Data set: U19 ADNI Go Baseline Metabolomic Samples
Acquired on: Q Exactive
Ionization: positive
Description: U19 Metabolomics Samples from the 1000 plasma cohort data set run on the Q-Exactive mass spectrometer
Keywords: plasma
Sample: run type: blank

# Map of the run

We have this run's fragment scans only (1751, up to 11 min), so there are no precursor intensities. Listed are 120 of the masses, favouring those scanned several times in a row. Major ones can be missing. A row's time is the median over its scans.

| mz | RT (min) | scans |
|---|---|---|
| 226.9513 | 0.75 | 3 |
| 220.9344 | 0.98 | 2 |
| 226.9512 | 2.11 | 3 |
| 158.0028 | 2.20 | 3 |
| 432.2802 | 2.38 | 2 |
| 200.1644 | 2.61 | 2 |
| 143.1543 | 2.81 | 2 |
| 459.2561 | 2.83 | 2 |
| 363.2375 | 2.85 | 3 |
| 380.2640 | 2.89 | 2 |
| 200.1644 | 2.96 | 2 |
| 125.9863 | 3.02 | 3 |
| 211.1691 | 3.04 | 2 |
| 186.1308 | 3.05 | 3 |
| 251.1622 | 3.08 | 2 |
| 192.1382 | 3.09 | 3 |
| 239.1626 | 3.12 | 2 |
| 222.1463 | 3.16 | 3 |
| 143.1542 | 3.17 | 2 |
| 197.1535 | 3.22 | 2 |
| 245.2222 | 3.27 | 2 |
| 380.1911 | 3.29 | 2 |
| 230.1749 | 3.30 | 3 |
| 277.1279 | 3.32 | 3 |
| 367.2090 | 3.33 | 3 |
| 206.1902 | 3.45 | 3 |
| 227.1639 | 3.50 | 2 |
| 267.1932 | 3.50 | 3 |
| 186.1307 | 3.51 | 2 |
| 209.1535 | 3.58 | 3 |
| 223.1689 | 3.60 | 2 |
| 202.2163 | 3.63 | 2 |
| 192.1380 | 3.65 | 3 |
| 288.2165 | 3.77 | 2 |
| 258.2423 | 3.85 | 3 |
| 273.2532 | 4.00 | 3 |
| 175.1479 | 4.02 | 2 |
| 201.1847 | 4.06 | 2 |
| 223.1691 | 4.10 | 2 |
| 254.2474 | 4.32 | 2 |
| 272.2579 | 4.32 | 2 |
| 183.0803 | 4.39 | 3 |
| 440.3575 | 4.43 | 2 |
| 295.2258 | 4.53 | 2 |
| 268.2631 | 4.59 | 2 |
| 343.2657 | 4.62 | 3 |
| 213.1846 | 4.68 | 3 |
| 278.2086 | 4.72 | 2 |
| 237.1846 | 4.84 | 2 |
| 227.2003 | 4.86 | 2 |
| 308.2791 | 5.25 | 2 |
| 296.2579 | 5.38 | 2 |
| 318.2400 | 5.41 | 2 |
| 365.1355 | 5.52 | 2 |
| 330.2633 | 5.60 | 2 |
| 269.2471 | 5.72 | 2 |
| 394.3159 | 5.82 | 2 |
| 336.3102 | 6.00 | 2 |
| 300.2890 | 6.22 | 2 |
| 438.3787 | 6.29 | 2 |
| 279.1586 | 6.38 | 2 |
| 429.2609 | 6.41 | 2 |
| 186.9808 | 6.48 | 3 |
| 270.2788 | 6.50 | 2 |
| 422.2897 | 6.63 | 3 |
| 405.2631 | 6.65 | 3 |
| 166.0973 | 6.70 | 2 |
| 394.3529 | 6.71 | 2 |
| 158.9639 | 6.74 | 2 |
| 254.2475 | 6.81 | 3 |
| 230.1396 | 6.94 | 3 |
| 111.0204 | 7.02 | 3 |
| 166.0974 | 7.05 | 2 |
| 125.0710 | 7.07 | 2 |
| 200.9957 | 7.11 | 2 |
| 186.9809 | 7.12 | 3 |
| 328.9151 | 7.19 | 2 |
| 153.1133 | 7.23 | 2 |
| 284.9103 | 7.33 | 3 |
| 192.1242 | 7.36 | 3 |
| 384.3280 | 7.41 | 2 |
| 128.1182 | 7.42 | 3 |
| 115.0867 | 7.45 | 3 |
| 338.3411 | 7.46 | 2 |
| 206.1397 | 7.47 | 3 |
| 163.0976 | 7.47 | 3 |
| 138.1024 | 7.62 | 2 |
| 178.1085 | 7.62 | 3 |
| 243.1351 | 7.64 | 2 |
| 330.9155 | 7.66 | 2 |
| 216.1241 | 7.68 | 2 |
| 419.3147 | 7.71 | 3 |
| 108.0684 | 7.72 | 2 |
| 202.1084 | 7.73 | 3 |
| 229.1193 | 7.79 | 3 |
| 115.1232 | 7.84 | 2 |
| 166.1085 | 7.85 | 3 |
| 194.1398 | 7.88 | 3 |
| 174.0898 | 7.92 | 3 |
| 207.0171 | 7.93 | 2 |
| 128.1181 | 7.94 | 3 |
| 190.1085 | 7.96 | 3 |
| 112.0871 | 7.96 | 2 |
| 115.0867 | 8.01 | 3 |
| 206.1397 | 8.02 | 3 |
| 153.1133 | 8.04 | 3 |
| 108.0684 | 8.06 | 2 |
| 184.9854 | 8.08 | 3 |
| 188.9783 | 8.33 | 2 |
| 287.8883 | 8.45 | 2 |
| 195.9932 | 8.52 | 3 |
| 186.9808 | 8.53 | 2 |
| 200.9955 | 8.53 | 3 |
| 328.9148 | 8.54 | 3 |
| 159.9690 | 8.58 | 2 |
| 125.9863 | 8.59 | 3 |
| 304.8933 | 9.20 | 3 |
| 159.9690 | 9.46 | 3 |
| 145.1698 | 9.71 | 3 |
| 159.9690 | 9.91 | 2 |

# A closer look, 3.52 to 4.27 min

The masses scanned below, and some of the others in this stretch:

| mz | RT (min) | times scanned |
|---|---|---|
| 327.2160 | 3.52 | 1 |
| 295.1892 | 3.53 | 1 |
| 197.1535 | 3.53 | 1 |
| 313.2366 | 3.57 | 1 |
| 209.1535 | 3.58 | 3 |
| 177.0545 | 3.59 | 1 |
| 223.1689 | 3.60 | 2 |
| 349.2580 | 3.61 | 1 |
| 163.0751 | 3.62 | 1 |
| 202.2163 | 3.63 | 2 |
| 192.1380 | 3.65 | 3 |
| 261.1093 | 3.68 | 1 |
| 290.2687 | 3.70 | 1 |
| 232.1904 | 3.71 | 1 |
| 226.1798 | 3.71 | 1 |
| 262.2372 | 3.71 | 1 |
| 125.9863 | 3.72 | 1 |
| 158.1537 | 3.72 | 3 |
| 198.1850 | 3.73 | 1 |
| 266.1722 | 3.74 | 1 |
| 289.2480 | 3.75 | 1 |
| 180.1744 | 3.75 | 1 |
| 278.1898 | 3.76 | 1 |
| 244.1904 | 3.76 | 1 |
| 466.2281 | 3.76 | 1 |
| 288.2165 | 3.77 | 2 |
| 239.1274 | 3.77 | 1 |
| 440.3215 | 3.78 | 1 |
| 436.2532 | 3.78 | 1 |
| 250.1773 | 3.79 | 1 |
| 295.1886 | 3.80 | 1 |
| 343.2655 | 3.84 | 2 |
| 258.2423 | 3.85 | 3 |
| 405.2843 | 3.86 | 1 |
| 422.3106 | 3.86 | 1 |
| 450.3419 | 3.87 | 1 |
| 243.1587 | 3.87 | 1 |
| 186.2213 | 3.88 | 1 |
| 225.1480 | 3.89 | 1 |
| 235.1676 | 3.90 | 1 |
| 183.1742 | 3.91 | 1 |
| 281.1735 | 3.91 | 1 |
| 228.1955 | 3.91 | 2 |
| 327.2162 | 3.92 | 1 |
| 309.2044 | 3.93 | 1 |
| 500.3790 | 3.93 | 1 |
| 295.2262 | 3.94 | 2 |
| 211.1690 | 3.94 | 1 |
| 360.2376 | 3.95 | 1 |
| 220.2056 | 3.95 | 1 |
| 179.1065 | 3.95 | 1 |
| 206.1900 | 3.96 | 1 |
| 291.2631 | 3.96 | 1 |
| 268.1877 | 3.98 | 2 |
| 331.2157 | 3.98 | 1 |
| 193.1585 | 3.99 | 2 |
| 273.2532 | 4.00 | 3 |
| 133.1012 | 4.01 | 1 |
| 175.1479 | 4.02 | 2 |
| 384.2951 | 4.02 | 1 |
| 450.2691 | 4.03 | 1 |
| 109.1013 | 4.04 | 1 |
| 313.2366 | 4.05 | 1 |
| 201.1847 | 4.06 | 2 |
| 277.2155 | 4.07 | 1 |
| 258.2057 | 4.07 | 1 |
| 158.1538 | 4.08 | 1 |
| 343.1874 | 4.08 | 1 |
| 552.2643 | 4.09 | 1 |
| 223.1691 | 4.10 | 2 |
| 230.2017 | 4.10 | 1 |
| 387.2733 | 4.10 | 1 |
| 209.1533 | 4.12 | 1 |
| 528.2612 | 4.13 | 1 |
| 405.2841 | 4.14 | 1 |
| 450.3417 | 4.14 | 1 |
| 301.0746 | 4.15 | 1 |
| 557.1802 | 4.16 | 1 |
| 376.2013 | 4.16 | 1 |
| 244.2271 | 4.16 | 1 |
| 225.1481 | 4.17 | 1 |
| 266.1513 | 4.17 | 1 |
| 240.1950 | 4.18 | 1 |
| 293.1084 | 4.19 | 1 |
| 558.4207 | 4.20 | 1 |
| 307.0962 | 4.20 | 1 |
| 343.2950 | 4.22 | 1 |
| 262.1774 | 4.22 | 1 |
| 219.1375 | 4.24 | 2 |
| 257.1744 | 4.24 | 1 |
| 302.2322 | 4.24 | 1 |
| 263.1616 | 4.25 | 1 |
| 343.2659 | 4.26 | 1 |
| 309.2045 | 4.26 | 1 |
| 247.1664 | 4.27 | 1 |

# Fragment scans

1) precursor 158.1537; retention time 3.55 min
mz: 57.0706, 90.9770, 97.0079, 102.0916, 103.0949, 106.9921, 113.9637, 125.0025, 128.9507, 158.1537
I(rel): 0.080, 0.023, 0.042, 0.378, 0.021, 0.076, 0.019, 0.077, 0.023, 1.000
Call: Ion formula C9H20NO+; adduct and structure open.
Annotated peaks: m/z 57.0706 C4H9+; m/z 102.0916 C5H12NO+; m/z 158.1537 precursor

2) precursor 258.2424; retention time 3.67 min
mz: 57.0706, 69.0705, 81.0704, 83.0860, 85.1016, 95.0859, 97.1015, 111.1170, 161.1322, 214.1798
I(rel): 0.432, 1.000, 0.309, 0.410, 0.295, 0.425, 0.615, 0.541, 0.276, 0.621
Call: Ion formula C15H32NO2+; adduct and structure open.
Annotated peaks: m/z 57.0706 C4H9+; m/z 69.0705 C5H9+; m/z 81.0704 C6H9+; m/z 83.0860 C6H11+; m/z 85.1016 C6H13+; m/z 95.0859 C7H11+; m/z 97.1015 C7H13+; m/z 111.1170 C8H15+; m/z 214.1798 C12H24NO2+

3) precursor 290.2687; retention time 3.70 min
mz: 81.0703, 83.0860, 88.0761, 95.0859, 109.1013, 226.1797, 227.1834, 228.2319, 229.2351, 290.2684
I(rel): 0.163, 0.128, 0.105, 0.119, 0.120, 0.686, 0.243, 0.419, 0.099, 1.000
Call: Ion formula probably C16H36NO3+. This spectrum alone may not be enough to confirm it.
Annotated peaks: m/z 81.0703 C6H9+; m/z 83.0860 C6H11+; m/z 88.0761 C4H10NO+; m/z 95.0859 C7H11+; m/z 109.1013 C8H13+; m/z 228.2319 C14H30NO+; m/z 290.2684 precursor
Chance of each structure for C16H35NO3 [M+H]+: N,N-bis(2-hydroxyethyl)dodecan-1-amine oxide, CCCCCCCCCCCC[N+]([O-])(CCO)CCO (22%); none of these (78%)

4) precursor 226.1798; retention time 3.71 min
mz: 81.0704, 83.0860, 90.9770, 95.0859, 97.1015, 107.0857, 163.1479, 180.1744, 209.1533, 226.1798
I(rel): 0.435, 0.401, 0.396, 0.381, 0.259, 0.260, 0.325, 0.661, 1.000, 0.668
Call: Ion formula C13H24NO2+; adduct and structure open.
Annotated peaks: m/z 81.0704 C6H9+; m/z 83.0860 C6H11+; m/z 95.0859 C7H11+; m/z 97.1015 C7H13+; m/z 107.0857 C8H11+; m/z 163.1479 C12H19+; m/z 180.1744 C12H22N+; m/z 209.1533 C13H21O2+; m/z 226.1798 precursor

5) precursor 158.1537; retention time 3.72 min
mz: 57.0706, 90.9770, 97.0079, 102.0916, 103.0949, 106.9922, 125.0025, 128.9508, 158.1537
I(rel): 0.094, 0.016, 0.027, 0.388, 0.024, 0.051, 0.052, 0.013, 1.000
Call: Ion formula C9H20NO+; adduct and structure open.
Annotated peaks: m/z 57.0706 C4H9+; m/z 102.0916 C5H12NO+; m/z 158.1537 precursor

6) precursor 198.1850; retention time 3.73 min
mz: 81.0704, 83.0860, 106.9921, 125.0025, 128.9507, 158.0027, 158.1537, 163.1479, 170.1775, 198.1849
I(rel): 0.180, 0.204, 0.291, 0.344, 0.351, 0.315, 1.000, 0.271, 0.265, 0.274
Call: Ion formula C12H24NO+; adduct and structure open.
Annotated peaks: m/z 81.0704 C6H9+; m/z 83.0860 C6H11+; m/z 158.1537 C9H20NO+; m/z 163.1479 C12H19+; m/z 198.1849 precursor

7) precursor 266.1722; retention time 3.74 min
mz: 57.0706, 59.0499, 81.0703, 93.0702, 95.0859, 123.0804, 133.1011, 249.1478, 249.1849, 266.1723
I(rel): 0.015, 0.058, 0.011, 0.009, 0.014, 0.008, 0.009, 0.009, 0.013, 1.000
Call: Ion formula C13H25NNaO3+; adduct and structure open. This ion alone may not settle the call.
Annotated peaks: m/z 57.0706 C4H9+; m/z 59.0499 C3H7O+; m/z 81.0703 C6H9+; m/z 93.0702 C7H9+; m/z 95.0859 C7H11+; m/z 123.0804 C8H11O+; m/z 133.1011 C10H13+; m/z 266.1723 precursor

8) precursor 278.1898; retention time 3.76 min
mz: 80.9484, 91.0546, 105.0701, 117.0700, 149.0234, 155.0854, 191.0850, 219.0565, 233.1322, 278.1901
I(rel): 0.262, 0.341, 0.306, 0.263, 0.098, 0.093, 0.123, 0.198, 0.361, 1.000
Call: Ion formula C20H24N+; adduct and structure open.
Annotated peaks: m/z 91.0546 C7H7+; m/z 105.0701 C8H9+; m/z 117.0700 C9H9+; m/z 155.0854 C12H11+; m/z 191.0850 C15H11+; m/z 233.1322 C18H17+; m/z 278.1901 precursor

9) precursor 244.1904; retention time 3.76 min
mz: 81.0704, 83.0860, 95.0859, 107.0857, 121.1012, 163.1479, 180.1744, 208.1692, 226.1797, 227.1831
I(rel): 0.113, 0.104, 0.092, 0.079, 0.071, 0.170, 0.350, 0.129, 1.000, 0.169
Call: Likely formula C13H25NO3 ([M+H]+, ion C13H26NO3+).
Annotated peaks: m/z 81.0704 C6H9+; m/z 83.0860 C6H11+; m/z 95.0859 C7H11+; m/z 107.0857 C8H11+; m/z 121.1012 C9H13+; m/z 163.1479 C12H19+; m/z 180.1744 C12H22N+; m/z 208.1692 C13H22NO+; m/z 226.1797 C13H24NO2+
Chance of each structure for C13H25NO3 [M+H]+: 13-amino-13-oxotridecanoic acid, NC(=O)CCCCCCCCCCCC(=O)O (in silico) (21%); none of these (79%)

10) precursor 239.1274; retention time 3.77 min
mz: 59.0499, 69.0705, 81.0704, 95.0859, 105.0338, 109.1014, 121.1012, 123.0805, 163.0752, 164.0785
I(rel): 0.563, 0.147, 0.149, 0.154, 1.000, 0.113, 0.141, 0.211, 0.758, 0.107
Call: Likely formula C13H18O4 ([M+H]+, ion C13H19O4+).
Annotated peaks: m/z 59.0499 C3H7O+; m/z 69.0705 C5H9+; m/z 81.0704 C6H9+; m/z 95.0859 C7H11+; m/z 105.0338 C7H5O+; m/z 109.1014 C8H13+; m/z 121.1012 C9H13+; m/z 123.0805 C8H11O+; m/z 163.0752 C10H11O2+

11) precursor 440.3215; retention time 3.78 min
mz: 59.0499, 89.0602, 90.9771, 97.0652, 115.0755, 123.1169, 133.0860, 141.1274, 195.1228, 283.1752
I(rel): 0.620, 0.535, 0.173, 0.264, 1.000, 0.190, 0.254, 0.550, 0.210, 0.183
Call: Likely formula C21H42O8 ([M+NH4]+, ion C21H46NO8+). A better scan would help confirm this.
Annotated peaks: m/z 59.0499 C3H7O+; m/z 89.0602 C4H9O2+; m/z 97.0652 C6H9O+; m/z 115.0755 C6H11O2+; m/z 123.1169 C9H15+; m/z 133.0860 C6H13O3+; m/z 141.1274 C9H17O+; m/z 195.1228 C8H19O5+; m/z 283.1752 C12H27O7+

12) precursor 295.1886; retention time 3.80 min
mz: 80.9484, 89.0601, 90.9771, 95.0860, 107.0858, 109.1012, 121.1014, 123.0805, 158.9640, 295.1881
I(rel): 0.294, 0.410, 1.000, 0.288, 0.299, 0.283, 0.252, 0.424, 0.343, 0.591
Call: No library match. No formula scored well. Small ions: 123.0805 C8H11O+, 109.1012 C8H13+, 95.0860 C7H11+, 89.0601 C4H9O2+.

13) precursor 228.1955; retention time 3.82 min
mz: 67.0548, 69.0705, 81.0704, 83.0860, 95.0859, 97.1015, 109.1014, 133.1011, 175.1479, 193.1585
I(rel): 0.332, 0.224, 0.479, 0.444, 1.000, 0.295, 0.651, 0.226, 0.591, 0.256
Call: Ion formula C13H26NO2+; adduct and structure open. Likely class: Fatty Acyls.
Annotated peaks: m/z 67.0548 C5H7+; m/z 69.0705 C5H9+; m/z 81.0704 C6H9+; m/z 83.0860 C6H11+; m/z 95.0859 C7H11+; m/z 97.1015 C7H13+; m/z 109.1014 C8H13+; m/z 133.1011 C10H13+; m/z 175.1479 C13H19+; m/z 193.1585 C13H21O+

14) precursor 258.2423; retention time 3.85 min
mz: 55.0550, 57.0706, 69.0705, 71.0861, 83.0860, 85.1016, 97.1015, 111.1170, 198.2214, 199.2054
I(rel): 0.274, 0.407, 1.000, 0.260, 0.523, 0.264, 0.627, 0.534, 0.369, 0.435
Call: Ion formula C15H32NO2+; adduct and structure open.
Annotated peaks: m/z 55.0550 C4H7+; m/z 57.0706 C4H9+; m/z 69.0705 C5H9+; m/z 71.0861 C5H11+; m/z 83.0860 C6H11+; m/z 85.1016 C6H13+; m/z 97.1015 C7H13+; m/z 111.1170 C8H15+; m/z 198.2214 C13H28N+; m/z 199.2054 C13H27O+

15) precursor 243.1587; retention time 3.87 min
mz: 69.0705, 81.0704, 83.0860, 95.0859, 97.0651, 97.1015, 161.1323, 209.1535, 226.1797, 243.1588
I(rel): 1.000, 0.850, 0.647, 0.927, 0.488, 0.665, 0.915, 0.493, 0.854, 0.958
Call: Ion formula C13H23O4+; adduct and structure open.
Annotated peaks: m/z 69.0705 C5H9+; m/z 81.0704 C6H9+; m/z 83.0860 C6H11+; m/z 95.0859 C7H11+; m/z 97.0651 C6H9O+; m/z 97.1015 C7H13+; m/z 161.1323 C12H17+; m/z 243.1588 precursor

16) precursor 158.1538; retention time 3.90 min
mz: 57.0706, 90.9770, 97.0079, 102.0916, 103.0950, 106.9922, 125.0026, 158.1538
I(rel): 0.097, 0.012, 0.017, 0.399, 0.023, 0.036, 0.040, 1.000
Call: Ion formula C9H20NO+; adduct and structure open.
Annotated peaks: m/z 57.0706 C4H9+; m/z 102.0916 C5H12NO+; m/z 158.1538 precursor

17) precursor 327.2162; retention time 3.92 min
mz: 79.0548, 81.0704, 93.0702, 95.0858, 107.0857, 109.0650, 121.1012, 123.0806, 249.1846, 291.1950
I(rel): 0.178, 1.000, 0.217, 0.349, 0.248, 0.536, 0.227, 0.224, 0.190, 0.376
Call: Ion formula C18H31O5+; adduct and structure open.
Annotated peaks: m/z 79.0548 C6H7+; m/z 81.0704 C6H9+; m/z 93.0702 C7H9+; m/z 95.0858 C7H11+; m/z 107.0857 C8H11+; m/z 109.0650 C7H9O+; m/z 121.1012 C9H13+; m/z 123.0806 C8H11O+; m/z 249.1846 C16H25O2+

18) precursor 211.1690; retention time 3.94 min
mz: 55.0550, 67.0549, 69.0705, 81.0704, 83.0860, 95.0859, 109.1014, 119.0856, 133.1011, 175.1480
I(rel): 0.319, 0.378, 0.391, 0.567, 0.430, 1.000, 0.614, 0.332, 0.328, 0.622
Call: Probably FA 13:1;O, C13H24O3, as [M+H-H2O]+.
Annotated peaks: m/z 55.0550 C4H7+; m/z 67.0549 C5H7+; m/z 69.0705 C5H9+; m/z 81.0704 C6H9+; m/z 83.0860 C6H11+; m/z 95.0859 C7H11+; m/z 109.1014 C8H13+; m/z 133.1011 C10H13+; m/z 175.1480 C13H19+

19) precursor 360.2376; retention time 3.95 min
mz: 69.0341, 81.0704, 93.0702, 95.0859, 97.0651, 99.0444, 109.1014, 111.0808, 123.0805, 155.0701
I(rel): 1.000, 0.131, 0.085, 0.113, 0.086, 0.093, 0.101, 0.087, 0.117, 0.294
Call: Likely formula C18H30O6 ([M+NH4]+, ion C18H34NO6+).
Annotated peaks: m/z 69.0341 C4H5O+; m/z 81.0704 C6H9+; m/z 93.0702 C7H9+; m/z 95.0859 C7H11+; m/z 97.0651 C6H9O+; m/z 99.0444 C5H7O2+; m/z 109.1014 C8H13+; m/z 111.0808 C7H11O+; m/z 123.0805 C8H11O+; m/z 155.0701 C8H11O3+

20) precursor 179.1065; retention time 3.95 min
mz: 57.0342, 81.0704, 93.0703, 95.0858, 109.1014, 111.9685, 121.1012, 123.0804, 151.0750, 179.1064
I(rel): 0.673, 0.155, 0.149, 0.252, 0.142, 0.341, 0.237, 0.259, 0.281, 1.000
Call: Likely formula C11H14O2 ([M+H]+, ion C11H15O2+).
Annotated peaks: m/z 57.0342 C3H5O+; m/z 81.0704 C6H9+; m/z 93.0703 C7H9+; m/z 95.0858 C7H11+; m/z 109.1014 C8H13+; m/z 121.1012 C9H13+; m/z 123.0804 C8H11O+; m/z 151.0750 C9H11O2+; m/z 179.1064 precursor

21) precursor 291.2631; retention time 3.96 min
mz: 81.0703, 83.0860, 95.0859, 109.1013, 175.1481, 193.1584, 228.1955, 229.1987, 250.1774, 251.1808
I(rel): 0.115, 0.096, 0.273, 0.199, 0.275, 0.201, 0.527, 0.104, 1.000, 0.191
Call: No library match. No formula scored well. Small ions: 83.0860 C6H11+, 81.0703 C6H9+.

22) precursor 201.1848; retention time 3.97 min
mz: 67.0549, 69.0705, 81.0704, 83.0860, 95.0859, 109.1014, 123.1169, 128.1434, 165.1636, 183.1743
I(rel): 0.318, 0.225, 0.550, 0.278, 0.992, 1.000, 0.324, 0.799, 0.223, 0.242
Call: Likely formula C12H24O2 ([M+H]+, ion C12H25O2+).
Annotated peaks: m/z 67.0549 C5H7+; m/z 69.0705 C5H9+; m/z 81.0704 C6H9+; m/z 83.0860 C6H11+; m/z 95.0859 C7H11+; m/z 109.1014 C8H13+; m/z 123.1169 C9H15+; m/z 165.1636 C12H21+; m/z 183.1743 C12H23O+

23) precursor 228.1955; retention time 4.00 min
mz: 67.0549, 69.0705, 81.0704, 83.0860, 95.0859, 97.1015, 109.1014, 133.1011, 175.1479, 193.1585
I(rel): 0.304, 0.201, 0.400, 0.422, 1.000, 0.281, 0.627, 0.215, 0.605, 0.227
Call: Ion formula C13H26NO2+; adduct and structure open.
Annotated peaks: m/z 67.0549 C5H7+; m/z 69.0705 C5H9+; m/z 81.0704 C6H9+; m/z 83.0860 C6H11+; m/z 95.0859 C7H11+; m/z 97.1015 C7H13+; m/z 109.1014 C8H13+; m/z 133.1011 C10H13+; m/z 175.1479 C13H19+; m/z 193.1585 C13H21O+

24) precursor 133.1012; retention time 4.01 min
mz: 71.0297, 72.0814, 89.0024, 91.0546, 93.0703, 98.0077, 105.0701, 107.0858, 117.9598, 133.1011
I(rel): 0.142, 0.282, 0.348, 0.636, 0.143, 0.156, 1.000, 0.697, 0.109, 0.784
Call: Ion formula C10H13+; adduct and structure open. Possibly formed in the source.
Annotated peaks: m/z 91.0546 C7H7+; m/z 93.0703 C7H9+; m/z 105.0701 C8H9+; m/z 107.0858 C8H11+; m/z 133.1011 precursor

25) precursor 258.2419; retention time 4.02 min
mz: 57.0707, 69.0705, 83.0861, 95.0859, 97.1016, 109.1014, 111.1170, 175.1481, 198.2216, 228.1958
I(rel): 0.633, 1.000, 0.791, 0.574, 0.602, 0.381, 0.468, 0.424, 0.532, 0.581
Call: Ion formula C15H32NO2+; adduct and structure open.
Annotated peaks: m/z 57.0707 C4H9+; m/z 69.0705 C5H9+; m/z 83.0861 C6H11+; m/z 95.0859 C7H11+; m/z 97.1016 C7H13+; m/z 109.1014 C8H13+; m/z 111.1170 C8H15+; m/z 198.2216 C13H28N+; m/z 228.1958 C13H26NO2+

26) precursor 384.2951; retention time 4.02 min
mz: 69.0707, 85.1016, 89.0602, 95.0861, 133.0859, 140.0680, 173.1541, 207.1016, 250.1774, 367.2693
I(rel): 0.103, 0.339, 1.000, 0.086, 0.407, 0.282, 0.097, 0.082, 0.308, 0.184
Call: Likely formula C18H38O7 ([M+NH4]+, ion C18H42NO7+). Likely class: Organooxygen compounds.
Annotated peaks: m/z 69.0707 C5H9+; m/z 85.1016 C6H13+; m/z 89.0602 C4H9O2+; m/z 95.0861 C7H11+; m/z 133.0859 C6H13O3+; m/z 173.1541 C10H21O2+; m/z 367.2693 C18H39O7+
Chance of each structure for C18H38O7 [M+NH4]+: CCC(C)CCOCCOCCOCCOCCOCCOCCO (14%); CCCCCCOCCOCCOCCOCCOCCOCCO (5%); CC(C)CCCOCCOCCOCCOCCOCCOCCO (in silico) (3%); none of these (78%)

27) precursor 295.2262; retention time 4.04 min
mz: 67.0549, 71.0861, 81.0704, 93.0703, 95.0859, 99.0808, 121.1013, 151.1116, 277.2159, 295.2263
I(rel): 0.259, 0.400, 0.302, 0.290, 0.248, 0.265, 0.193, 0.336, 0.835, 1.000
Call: Ion formula C18H31O3+; adduct and structure open.
Annotated peaks: m/z 67.0549 C5H7+; m/z 71.0861 C5H11+; m/z 81.0704 C6H9+; m/z 93.0703 C7H9+; m/z 95.0859 C7H11+; m/z 99.0808 C6H11O+; m/z 121.1013 C9H13+; m/z 151.1116 C10H15O+; m/z 277.2159 C18H29O2+; m/z 295.2263 precursor

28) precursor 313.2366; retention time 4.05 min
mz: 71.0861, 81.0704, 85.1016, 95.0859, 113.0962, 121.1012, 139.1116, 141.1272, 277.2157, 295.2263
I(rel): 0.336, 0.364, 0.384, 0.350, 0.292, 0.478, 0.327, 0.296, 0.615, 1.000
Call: Ion formula C18H33O4+; adduct and structure open.
Annotated peaks: m/z 71.0861 C5H11+; m/z 81.0704 C6H9+; m/z 85.1016 C6H13+; m/z 95.0859 C7H11+; m/z 113.0962 C7H13O+; m/z 121.1012 C9H13+; m/z 139.1116 C9H15O+; m/z 141.1272 C9H17O+

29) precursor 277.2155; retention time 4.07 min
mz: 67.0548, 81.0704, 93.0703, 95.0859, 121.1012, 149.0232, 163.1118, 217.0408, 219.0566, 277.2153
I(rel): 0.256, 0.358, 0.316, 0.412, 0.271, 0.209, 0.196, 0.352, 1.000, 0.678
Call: Ion formula C18H29O2+; adduct and structure open. This ion alone may not settle the call.
Annotated peaks: m/z 67.0548 C5H7+; m/z 81.0704 C6H9+; m/z 93.0703 C7H9+; m/z 95.0859 C7H11+; m/z 121.1012 C9H13+; m/z 163.1118 C11H15O+; m/z 277.2153 precursor

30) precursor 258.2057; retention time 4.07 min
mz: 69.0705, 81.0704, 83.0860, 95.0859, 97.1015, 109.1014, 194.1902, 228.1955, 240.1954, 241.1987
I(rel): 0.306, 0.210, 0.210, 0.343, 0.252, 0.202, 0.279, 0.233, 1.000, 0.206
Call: Likely formula C14H27NO3 ([M+H]+, ion C14H28NO3+). Likely class: Fatty Acyls.
Annotated peaks: m/z 69.0705 C5H9+; m/z 81.0704 C6H9+; m/z 83.0860 C6H11+; m/z 95.0859 C7H11+; m/z 97.1015 C7H13+; m/z 109.1014 C8H13+; m/z 194.1902 C13H24N+; m/z 228.1955 C13H26NO2+; m/z 240.1954 C14H26NO2+
Chance of each structure for C14H27NO3 [M+H]+: 14-amino-14-oxotetradecanoic acid, NC(=O)CCCCCCCCCCCCC(=O)O (in silico) (16%); none of these (84%)

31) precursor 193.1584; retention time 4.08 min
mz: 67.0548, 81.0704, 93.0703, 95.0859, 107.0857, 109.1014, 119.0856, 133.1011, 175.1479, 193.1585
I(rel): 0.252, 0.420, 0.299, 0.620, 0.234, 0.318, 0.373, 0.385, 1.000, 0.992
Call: Comes out with scan 18, and together they fit one molecule, C13H24O3, as [M+H-H2O]+ there and [M+H-2H2O]+ here. The ion is then C13H21O+.
Annotated peaks: m/z 67.0548 C5H7+; m/z 81.0704 C6H9+; m/z 93.0703 C7H9+; m/z 95.0859 C7H11+; m/z 107.0857 C8H11+; m/z 109.1014 C8H13+; m/z 119.0856 C9H11+; m/z 133.1011 C10H13+; m/z 175.1479 C13H19+; m/z 193.1585 precursor

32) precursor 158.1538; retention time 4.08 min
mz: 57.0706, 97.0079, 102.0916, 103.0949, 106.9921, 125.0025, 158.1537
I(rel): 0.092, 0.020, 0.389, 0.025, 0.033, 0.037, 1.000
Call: Ion formula C9H20NO+; adduct and structure open.
Annotated peaks: m/z 57.0706 C4H9+; m/z 102.0916 C5H12NO+; m/z 158.1537 precursor

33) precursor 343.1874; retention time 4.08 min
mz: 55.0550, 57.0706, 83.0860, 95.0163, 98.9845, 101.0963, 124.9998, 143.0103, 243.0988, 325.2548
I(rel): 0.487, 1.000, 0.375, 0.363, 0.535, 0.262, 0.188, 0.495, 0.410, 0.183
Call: Likely formula C14H31O7P ([M+H]+, ion C14H32O7P+). Likely class: Organic phosphoric acids and derivatives.
Annotated peaks: m/z 55.0550 C4H7+; m/z 57.0706 C4H9+; m/z 83.0860 C6H11+; m/z 98.9845 H4O4P+; m/z 101.0963 C6H13O+; m/z 124.9998 C2H6O4P+; m/z 143.0103 C2H8O5P+; m/z 243.0988 C8H20O6P+

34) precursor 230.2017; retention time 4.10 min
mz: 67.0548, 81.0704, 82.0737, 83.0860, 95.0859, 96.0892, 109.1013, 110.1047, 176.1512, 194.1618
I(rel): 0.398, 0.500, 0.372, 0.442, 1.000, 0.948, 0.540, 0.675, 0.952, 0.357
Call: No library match. No formula scored well.

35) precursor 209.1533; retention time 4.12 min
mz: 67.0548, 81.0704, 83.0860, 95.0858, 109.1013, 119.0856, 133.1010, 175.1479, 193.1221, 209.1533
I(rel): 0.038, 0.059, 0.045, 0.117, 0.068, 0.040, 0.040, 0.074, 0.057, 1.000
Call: Ion formula C13H21O2+; adduct and structure open.
Annotated peaks: m/z 67.0548 C5H7+; m/z 81.0704 C6H9+; m/z 83.0860 C6H11+; m/z 95.0858 C7H11+; m/z 109.1013 C8H13+; m/z 119.0856 C9H11+; m/z 133.1010 C10H13+; m/z 193.1221 C12H17O2+; m/z 209.1533 precursor

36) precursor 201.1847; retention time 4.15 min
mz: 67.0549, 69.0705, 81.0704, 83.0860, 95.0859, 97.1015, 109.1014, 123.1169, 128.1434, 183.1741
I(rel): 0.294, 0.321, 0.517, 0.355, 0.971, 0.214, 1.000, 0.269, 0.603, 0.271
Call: Ion formula C12H25O2+; adduct and structure open.
Annotated peaks: m/z 67.0549 C5H7+; m/z 69.0705 C5H9+; m/z 81.0704 C6H9+; m/z 83.0860 C6H11+; m/z 95.0859 C7H11+; m/z 97.1015 C7H13+; m/z 109.1014 C8H13+; m/z 123.1169 C9H15+; m/z 183.1741 C12H23O+

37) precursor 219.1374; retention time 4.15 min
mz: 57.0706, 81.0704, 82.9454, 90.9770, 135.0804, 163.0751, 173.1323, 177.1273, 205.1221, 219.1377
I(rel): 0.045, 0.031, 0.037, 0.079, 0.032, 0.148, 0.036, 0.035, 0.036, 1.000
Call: Ion formula C14H19O2+; adduct and structure open.
Annotated peaks: m/z 57.0706 C4H9+; m/z 81.0704 C6H9+; m/z 135.0804 C9H11O+; m/z 163.0751 C10H11O2+; m/z 173.1323 C13H17+; m/z 177.1273 C12H17O+; m/z 205.1221 C13H17O2+; m/z 219.1377 precursor

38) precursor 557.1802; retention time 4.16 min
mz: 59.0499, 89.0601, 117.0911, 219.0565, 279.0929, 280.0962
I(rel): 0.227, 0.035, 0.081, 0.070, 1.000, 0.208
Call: Ion formula C36H31O2P2+; adduct and structure open.

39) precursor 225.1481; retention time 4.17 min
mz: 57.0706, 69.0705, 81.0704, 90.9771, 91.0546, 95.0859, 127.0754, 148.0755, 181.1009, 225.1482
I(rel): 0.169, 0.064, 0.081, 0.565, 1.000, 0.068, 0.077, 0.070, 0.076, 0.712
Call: Ion formula C13H21O3+; adduct and structure open.
Annotated peaks: m/z 57.0706 C4H9+; m/z 69.0705 C5H9+; m/z 81.0704 C6H9+; m/z 91.0546 C7H7+; m/z 95.0859 C7H11+; m/z 127.0754 C7H11O2+; m/z 225.1482 precursor

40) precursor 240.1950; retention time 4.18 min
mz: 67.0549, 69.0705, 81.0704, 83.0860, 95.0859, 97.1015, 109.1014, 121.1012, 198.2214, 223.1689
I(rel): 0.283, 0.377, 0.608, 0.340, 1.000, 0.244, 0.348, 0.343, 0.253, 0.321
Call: Ion formula C14H26NO2+; adduct and structure open.
Annotated peaks: m/z 67.0549 C5H7+; m/z 69.0705 C5H9+; m/z 81.0704 C6H9+; m/z 83.0860 C6H11+; m/z 95.0859 C7H11+; m/z 97.1015 C7H13+; m/z 109.1014 C8H13+; m/z 121.1012 C9H13+; m/z 223.1689 C14H23O2+

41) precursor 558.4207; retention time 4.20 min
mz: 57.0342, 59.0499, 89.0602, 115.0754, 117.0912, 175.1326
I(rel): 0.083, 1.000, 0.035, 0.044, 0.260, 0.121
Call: Best structure, with high confidence: PPG (9), CC(O)COC(C)COC(C)COC(C)COC(C)COC(C)COC(C)COC(C)COC(C)CO (C27H56O10, [M+NH4]+). Likely class: Organooxygen compounds.
Annotated peaks: m/z 57.0342 C3H5O+; m/z 59.0499 C3H7O+; m/z 115.0754 C6H11O2+; m/z 117.0912 C6H13O2+; m/z 175.1326 C9H19O3+
Chance of each structure for C27H56O10 [M+NH4]+: PPG (9), CC(O)COC(C)COC(C)COC(C)COC(C)COC(C)COC(C)COC(C)COC(C)CO (97%); none of these (3%)

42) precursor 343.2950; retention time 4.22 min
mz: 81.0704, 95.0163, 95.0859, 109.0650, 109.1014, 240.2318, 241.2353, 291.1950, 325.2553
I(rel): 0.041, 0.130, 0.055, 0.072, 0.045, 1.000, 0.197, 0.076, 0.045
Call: Ion formula C19H39N2O3+; adduct and structure open.
Annotated peaks: m/z 81.0704 C6H9+; m/z 95.0859 C7H11+; m/z 109.0650 C7H9O+; m/z 109.1014 C8H13+; m/z 240.2318 C15H30NO+

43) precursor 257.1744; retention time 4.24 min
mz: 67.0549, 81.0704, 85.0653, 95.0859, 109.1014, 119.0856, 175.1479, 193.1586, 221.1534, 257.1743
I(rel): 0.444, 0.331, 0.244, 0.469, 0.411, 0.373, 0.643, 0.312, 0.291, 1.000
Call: Ion formula C14H25O4+; adduct and structure open.
Annotated peaks: m/z 67.0549 C5H7+; m/z 81.0704 C6H9+; m/z 85.0653 C5H9O+; m/z 95.0859 C7H11+; m/z 109.1014 C8H13+; m/z 119.0856 C9H11+; m/z 175.1479 C13H19+; m/z 193.1586 C13H21O+; m/z 221.1534 C14H21O2+; m/z 257.1743 precursor

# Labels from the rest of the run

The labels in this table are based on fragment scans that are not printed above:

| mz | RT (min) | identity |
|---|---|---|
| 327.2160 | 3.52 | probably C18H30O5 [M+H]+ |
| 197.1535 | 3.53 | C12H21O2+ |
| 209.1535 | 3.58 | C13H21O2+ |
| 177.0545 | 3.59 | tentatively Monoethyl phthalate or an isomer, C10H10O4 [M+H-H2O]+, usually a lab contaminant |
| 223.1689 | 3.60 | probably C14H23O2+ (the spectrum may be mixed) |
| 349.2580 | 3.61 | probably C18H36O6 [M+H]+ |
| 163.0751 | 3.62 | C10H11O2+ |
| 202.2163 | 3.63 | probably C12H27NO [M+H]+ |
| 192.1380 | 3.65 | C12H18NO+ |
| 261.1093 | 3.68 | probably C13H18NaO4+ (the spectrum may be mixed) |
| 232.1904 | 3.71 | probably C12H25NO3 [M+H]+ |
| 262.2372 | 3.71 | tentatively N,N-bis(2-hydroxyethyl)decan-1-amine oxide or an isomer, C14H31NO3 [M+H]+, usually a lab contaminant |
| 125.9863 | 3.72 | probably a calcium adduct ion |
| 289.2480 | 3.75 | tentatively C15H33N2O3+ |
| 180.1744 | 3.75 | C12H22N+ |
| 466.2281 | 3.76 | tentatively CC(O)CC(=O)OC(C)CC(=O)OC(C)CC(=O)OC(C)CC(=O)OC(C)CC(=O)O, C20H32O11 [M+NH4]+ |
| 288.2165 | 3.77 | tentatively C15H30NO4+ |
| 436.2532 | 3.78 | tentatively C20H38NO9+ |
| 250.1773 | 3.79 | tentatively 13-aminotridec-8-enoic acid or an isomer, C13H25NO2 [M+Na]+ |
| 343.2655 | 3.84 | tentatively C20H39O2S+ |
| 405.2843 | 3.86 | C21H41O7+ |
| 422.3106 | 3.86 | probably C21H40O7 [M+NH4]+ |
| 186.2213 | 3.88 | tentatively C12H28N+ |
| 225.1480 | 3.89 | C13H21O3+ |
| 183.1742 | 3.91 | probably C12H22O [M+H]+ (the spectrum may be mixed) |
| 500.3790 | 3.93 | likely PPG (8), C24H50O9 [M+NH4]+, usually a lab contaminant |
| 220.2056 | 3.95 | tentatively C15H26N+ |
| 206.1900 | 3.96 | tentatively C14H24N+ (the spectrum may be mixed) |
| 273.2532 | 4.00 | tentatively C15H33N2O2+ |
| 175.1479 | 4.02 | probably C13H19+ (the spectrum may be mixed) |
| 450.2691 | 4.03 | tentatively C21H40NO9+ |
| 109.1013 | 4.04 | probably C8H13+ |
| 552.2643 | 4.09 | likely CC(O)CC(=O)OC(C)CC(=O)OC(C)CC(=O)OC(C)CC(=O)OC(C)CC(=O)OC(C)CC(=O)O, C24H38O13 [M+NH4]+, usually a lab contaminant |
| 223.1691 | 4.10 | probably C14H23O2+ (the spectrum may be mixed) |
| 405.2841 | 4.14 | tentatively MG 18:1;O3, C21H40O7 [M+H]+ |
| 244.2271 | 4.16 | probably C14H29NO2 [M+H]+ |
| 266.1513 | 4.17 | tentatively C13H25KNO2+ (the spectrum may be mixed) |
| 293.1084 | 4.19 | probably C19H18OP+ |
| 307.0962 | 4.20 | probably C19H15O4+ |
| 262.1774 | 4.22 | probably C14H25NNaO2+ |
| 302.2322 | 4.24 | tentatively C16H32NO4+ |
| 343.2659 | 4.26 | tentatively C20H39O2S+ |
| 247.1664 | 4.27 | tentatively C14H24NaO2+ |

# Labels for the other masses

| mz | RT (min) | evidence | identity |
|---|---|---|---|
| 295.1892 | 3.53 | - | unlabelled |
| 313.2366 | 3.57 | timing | probably [M+H-2H2O]+ of the molecule that gives 349.2580 (C18H36O6) |
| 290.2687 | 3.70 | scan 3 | tentatively C16H36NO3+ |
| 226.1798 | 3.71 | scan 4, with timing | probably [M+H-H2O]+ of the molecule that gives 244.1904 (C13H25NO3) |
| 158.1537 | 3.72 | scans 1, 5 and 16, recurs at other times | C9H20NO+ (perhaps background, or a peak's tail) |
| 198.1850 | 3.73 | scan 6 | C12H24NO+ |
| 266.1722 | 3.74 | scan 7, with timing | probably [M+Na]+ of the molecule that gives 244.1904 (C13H25NO3) |
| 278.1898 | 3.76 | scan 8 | C20H24N+ |
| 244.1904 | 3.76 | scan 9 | probably C13H25NO3 [M+H]+ |
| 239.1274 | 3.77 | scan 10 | probably C13H18O4 [M+H]+ |
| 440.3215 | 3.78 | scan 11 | probably C21H42O8 [M+NH4]+ |
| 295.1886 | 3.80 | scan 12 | unlabelled |
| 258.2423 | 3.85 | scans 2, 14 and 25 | C15H32NO2+ |
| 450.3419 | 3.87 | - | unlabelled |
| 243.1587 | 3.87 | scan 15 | C13H23O4+ |
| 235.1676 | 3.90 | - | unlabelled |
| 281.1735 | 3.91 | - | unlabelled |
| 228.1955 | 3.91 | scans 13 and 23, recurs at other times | C13H26NO2+ (perhaps background, or a peak's tail) |
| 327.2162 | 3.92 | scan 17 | C18H31O5+ |
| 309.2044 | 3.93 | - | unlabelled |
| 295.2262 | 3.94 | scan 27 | C18H31O3+ |
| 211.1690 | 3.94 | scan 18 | likely FA 13:1;O, C13H24O3 [M+H-H2O]+ |
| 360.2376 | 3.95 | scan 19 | probably C18H30O6 [M+NH4]+ |
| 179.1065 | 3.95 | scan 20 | probably C11H14O2 [M+H]+ |
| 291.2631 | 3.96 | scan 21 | unlabelled |
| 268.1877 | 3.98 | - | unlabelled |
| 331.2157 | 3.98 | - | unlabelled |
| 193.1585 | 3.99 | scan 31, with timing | probably [M+H-2H2O]+ of the molecule that gives 211.1690 (likely FA 13:1;O) |
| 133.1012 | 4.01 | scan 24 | C10H13+ |
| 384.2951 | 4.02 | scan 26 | probably C18H38O7 [M+NH4]+ |
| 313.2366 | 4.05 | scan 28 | C18H33O4+ |
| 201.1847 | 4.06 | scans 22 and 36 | probably C12H24O2 [M+H]+ |
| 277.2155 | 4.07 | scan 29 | probably C18H29O2+ |
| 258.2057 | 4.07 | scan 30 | probably C14H27NO3 [M+H]+ |
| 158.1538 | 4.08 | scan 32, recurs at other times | C9H20NO+ (perhaps background, or a peak's tail) |
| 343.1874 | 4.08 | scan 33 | probably C14H31O7P [M+H]+ |
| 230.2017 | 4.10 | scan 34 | unlabelled |
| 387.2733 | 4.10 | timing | probably [M+H-H2O]+ of the molecule that gives 405.2841 (tentatively MG 18:1;O3) |
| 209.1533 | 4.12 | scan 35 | C13H21O2+ |
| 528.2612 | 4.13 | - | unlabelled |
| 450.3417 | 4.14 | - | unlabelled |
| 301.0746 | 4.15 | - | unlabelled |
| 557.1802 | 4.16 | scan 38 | probably C36H31O2P2+ |
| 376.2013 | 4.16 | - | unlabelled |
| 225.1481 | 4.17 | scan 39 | C13H21O3+ |
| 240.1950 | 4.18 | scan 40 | C14H26NO2+ |
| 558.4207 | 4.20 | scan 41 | PPG (9), C27H56O10 [M+NH4]+, usually a lab contaminant |
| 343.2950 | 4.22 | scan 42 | C19H39N2O3+ |
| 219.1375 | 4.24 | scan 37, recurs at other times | C14H19O2+ (perhaps background, or a peak's tail) |
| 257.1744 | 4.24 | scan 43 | C14H25O4+ |
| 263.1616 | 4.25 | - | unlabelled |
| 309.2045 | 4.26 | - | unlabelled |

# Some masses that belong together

- At 3.61 min, 2 masses probably come from one molecule, C18H36O6: 349.2580 [M+H]+ and 313.2366 [M+H-2H2O]+.
- At 3.76 min, 3 masses probably come from one molecule, C13H25NO3: 244.1904 [M+H]+, 266.1722 [M+Na]+ and 226.1798 [M+H-H2O]+.
- At 3.94 min, 2 masses probably come from one molecule, likely FA 13:1;O (C13H24O3): 211.1690 [M+H-H2O]+ and 193.1585 [M+H-2H2O]+.
- At 4.14 min, 2 masses probably come from one molecule, tentatively MG 18:1;O3 (C21H40O7): 405.2841 [M+H]+ and 387.2733 [M+H-H2O]+.